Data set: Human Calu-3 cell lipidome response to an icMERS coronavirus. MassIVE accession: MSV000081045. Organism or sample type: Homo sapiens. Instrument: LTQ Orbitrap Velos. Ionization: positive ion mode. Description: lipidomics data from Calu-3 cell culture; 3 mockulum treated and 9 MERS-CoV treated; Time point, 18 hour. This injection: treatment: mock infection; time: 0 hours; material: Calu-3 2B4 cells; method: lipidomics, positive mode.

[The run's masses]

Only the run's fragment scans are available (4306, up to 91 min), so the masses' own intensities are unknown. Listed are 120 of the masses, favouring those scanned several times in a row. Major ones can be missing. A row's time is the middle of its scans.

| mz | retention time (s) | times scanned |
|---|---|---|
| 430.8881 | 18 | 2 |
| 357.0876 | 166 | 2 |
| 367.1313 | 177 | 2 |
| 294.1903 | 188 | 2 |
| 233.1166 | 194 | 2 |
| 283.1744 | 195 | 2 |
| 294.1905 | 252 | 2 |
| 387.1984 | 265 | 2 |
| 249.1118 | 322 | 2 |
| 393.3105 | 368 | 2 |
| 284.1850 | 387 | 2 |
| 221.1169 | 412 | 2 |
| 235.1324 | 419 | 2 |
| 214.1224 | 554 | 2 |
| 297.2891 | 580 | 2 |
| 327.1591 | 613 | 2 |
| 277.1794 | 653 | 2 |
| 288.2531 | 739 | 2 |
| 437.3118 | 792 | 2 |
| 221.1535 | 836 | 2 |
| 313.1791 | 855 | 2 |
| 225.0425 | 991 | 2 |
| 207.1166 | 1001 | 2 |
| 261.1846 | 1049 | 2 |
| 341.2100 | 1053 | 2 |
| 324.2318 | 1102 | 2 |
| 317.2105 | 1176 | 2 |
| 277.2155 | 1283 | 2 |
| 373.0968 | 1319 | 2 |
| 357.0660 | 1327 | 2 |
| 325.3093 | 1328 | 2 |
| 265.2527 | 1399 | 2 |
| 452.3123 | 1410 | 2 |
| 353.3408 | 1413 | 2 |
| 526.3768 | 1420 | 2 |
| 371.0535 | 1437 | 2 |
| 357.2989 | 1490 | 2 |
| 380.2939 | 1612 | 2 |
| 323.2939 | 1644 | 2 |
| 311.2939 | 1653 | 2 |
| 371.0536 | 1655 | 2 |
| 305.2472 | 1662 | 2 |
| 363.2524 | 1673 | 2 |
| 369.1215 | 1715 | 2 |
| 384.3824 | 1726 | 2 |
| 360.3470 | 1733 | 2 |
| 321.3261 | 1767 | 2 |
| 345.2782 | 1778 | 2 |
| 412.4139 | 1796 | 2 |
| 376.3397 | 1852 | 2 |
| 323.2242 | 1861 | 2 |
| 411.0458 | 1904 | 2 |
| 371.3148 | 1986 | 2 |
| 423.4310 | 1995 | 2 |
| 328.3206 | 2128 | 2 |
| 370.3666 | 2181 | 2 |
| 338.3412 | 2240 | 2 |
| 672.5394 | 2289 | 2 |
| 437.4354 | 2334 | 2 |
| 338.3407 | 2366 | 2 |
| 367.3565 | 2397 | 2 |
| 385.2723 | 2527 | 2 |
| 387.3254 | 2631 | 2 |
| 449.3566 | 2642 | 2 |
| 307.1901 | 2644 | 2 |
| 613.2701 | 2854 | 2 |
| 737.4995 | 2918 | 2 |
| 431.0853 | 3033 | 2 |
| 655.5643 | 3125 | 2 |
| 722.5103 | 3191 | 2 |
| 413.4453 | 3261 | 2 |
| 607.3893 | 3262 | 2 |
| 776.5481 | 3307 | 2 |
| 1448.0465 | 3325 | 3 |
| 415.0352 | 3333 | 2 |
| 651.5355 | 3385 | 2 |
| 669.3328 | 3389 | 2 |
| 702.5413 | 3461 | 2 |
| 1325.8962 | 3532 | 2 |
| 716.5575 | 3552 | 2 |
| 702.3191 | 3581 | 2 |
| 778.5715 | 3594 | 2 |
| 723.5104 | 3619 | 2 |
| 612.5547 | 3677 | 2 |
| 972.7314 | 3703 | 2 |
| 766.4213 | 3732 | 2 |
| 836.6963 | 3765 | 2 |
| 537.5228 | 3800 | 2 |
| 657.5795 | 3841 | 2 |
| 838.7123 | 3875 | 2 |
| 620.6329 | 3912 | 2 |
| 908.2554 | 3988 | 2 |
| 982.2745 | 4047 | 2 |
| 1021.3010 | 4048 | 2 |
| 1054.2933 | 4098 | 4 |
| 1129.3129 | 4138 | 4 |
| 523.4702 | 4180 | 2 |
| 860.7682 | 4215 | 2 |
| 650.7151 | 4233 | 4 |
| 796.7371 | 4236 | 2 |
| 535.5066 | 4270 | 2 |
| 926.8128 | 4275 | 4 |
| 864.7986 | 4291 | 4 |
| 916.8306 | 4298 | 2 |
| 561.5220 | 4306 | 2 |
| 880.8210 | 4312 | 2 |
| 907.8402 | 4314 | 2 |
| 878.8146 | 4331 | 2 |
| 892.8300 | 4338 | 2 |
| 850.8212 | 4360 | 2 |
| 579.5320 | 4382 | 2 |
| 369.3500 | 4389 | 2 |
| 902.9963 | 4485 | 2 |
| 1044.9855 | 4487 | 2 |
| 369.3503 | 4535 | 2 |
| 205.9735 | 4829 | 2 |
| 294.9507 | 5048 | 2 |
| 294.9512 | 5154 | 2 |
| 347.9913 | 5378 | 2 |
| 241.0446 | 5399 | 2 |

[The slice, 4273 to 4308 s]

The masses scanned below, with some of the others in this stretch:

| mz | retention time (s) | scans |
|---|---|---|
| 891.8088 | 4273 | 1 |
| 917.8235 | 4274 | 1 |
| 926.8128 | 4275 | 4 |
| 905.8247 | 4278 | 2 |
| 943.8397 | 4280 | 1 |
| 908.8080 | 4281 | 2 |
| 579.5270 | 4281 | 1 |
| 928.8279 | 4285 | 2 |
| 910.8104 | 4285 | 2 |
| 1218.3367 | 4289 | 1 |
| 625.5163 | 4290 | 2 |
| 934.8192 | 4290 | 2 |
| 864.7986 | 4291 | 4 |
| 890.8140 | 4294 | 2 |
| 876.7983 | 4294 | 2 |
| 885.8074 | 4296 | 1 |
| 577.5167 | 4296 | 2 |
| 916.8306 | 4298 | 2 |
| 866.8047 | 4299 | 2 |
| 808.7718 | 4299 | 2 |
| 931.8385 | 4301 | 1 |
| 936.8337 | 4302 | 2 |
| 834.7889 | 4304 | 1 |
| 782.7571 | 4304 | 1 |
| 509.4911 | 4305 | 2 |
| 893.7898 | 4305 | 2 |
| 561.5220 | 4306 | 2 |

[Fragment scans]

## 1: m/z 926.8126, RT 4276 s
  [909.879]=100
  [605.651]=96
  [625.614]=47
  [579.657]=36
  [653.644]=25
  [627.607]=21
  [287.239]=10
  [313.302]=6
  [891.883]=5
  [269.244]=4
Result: Tentative composition C59H108NO6+.

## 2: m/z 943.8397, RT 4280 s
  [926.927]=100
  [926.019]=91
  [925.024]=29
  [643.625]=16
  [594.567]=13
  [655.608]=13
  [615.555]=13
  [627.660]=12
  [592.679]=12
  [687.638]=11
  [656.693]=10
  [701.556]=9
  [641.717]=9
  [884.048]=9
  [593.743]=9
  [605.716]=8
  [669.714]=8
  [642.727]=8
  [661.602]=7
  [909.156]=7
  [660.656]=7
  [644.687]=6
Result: Tentative composition C59H111N2O6+. Another ion of the same compound would help confirm this.

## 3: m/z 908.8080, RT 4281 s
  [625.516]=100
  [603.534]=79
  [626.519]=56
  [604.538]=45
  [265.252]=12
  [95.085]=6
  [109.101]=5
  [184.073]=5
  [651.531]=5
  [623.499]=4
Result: Tentative composition C59H106NO5+. Another ion of the same compound would help confirm this.
Peak assignments:
- 651.531: C43H71O4+
- 625.516: C41H69O4+
- 603.534: C39H71O4+
- 265.252: C18H33O+
- 109.101: C8H13+
- 95.085: C7H11+

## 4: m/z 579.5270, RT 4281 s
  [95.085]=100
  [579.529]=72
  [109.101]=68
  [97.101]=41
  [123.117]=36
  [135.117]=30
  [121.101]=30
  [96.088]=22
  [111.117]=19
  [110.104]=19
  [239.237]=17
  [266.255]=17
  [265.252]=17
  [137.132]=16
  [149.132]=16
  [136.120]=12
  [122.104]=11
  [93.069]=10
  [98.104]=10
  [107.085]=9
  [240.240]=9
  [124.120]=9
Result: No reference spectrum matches. No confident formula. Low-mass fragments fit 149.132 C11H17+, 137.132 C10H17+, 135.117 C10H15+, 123.117 C9H15+, 121.101 C9H13+, 111.117 C8H15+, 109.101 C8H13+, 107.085 C8H11+, 97.101 C7H13+, 95.085 C7H11+, 93.069 C7H9+.

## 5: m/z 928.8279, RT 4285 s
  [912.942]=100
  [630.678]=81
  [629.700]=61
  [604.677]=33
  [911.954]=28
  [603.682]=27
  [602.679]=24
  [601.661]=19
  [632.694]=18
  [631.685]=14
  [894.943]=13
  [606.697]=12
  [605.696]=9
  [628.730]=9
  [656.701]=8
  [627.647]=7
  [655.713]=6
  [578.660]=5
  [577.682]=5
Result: Tentative composition C59H110NO6+.

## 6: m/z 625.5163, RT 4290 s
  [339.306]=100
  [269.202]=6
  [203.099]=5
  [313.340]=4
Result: C41H69O4+; most likely C41H70O5 as [M+H-H2O]+. No structure assigned. Likely class: Glycerolipids. This scan alone may not settle the call.
Peak assignments:
- 339.306: C25H39+

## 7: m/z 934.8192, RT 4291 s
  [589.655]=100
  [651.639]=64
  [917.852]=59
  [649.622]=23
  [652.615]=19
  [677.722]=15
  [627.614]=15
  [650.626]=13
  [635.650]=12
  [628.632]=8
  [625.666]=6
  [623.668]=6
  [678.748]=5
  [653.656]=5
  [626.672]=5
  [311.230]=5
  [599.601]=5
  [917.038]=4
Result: Tentative composition C61H108NO5+. This scan alone may not settle the call.

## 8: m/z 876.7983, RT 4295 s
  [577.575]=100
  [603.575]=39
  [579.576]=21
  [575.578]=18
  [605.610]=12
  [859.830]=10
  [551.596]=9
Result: The ion is C55H106NO6+. This scan alone may not settle the call.

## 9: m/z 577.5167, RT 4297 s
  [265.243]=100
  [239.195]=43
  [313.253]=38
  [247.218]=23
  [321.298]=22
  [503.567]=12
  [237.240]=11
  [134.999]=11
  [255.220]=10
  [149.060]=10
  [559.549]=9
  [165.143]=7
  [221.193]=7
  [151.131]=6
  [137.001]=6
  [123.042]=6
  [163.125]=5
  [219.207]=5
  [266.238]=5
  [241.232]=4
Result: The ion is C37H69O4+. This scan alone may not settle the call.

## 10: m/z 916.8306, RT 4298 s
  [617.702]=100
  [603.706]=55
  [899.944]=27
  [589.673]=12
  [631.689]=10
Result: Tentative composition C58H110NO6+. This scan alone may not settle the call.

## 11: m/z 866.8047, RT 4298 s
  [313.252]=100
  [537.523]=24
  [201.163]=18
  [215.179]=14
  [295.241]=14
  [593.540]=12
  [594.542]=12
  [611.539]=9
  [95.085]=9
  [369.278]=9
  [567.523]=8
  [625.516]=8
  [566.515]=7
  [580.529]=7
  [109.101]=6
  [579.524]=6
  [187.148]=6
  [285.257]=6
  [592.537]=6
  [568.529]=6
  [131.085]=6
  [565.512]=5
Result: Tentative composition C54H106NO6+.

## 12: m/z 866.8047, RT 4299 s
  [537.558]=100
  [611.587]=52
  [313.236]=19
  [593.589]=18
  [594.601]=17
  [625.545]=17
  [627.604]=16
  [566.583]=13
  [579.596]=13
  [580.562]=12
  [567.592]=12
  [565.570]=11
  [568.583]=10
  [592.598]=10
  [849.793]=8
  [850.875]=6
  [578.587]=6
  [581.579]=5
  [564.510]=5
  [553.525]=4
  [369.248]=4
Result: Tentative composition C54H106NO6+. What was isolated is the M+2 isotope of that ion.

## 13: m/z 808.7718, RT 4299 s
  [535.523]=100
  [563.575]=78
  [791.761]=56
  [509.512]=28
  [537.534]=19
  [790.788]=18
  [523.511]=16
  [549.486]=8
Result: Tentative composition C51H102NO5+. Much of the strong signal is not assigned to this ion.

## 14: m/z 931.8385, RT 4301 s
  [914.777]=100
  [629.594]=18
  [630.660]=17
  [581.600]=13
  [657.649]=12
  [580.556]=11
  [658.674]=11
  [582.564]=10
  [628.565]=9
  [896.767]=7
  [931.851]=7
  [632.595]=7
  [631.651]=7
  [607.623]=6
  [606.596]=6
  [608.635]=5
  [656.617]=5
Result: Tentative composition C58H111N2O6+. Another ion of the same compound would help confirm this. Much of the strong signal is not assigned to this ion.

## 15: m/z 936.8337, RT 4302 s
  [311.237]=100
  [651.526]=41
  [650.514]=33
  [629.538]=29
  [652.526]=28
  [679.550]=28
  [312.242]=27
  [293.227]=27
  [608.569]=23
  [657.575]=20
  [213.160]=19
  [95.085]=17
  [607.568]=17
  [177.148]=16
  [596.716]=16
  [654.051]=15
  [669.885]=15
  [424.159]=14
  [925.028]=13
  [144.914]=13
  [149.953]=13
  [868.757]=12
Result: Tentative composition C61H110NO5+.

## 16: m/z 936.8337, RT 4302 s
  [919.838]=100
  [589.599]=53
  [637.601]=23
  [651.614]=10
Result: Tentative composition C61H110NO5+. This scan alone may not settle the call.
Peak assignments:
- 919.838: C61H109NO4+•

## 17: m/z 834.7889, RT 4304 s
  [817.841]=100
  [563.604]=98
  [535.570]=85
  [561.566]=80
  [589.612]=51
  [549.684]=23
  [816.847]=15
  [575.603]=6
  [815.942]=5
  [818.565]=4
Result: Tentative composition C53H104NO5+.

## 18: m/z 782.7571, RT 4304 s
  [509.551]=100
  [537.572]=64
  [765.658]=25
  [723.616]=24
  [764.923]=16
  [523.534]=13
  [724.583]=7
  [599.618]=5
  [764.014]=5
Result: Tentative composition C49H100NO5+. This scan alone may not settle the call.

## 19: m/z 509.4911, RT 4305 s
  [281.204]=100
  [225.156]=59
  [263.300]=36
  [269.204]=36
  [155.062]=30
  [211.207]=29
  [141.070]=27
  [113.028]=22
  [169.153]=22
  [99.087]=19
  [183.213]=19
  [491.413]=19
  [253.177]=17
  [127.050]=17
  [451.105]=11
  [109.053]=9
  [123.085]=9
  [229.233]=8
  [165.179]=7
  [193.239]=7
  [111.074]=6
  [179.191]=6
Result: Tentative composition C33H65O3+. This scan alone may not settle the call. Much of the strong signal is not assigned to this ion.

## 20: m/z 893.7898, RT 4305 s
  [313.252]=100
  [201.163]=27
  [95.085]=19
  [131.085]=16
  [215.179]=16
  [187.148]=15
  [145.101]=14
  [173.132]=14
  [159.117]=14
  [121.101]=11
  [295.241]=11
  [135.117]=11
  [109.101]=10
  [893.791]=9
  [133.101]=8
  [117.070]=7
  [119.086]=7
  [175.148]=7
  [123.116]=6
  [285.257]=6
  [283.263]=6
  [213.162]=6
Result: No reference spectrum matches. No confident formula. Low-mass fragments fit 173.132 C13H17+, 159.117 C12H15+, 145.101 C11H13+, 135.117 C10H15+, 133.101 C10H13+, 131.085 C10H11+, 123.116 C9H15+, 121.101 C9H13+, 119.086 C9H11+, 117.070 C9H9+, 109.101 C8H13+, 95.085 C7H11+.

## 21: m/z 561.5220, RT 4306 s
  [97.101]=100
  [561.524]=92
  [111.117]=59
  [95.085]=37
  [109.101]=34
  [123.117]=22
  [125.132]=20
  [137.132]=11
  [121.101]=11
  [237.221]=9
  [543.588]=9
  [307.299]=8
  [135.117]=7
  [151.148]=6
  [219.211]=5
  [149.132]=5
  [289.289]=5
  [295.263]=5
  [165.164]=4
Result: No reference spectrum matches. Tentative formulas, best first: C37H69O3+, score 0.84. Under C37H69O3+: assigned product ions: 307.299 C21H39O+, 295.263 C19H35O2+, 289.289 C21H37+, 237.221 C16H29O+, 219.211 C16H27+, 165.164 C12H21+, 151.148 C11H19+, 149.132 C11H17+, 137.132 C10H17+, 135.117 C10H15+, 125.132 C9H17+, 123.117 C9H15+, 121.101 C9H13+, 111.117 C8H15+, 109.101 C8H13+, 97.101 C7H13+, 95.085 C7H11+.

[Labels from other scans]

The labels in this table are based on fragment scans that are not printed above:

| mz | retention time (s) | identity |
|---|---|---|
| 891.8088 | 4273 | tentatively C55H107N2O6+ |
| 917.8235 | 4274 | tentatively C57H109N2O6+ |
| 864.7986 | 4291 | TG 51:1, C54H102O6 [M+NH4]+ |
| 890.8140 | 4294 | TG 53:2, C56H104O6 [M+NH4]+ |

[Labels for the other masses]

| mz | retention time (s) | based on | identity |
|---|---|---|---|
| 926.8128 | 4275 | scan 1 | tentatively C59H108NO6+ |
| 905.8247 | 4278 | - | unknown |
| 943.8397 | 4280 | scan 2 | tentatively C59H111N2O6+ |
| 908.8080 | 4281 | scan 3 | tentatively C59H106NO5+ |
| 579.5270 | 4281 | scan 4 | unknown |
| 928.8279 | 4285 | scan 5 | tentatively C59H110NO6+ |
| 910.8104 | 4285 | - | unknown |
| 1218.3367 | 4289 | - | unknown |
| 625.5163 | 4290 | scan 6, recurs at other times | probably C41H70O5 [M+H-H2O]+ (perhaps background, or a peak's tail) |
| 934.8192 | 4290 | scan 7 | tentatively C61H108NO5+ |
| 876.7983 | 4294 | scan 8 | probably C55H106NO6+ |
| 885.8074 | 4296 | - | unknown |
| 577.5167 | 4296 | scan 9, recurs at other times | probably C37H69O4+ (perhaps background, or a peak's tail) |
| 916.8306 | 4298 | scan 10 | tentatively C58H110NO6+ |
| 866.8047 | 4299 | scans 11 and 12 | perhaps an isotope peak of C54H106NO6+ |
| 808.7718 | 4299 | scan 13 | tentatively C51H102NO5+ (the spectrum may be mixed) |
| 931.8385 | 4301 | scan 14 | tentatively C58H111N2O6+ (the spectrum may be mixed) |
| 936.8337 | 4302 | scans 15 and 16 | tentatively C61H110NO5+ |
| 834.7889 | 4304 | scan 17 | tentatively C53H104NO5+ |
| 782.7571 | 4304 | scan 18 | tentatively C49H100NO5+ |
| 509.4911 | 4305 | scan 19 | tentatively C33H65O3+ (the spectrum may be mixed) |
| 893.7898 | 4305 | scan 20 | unknown |
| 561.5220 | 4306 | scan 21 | unknown |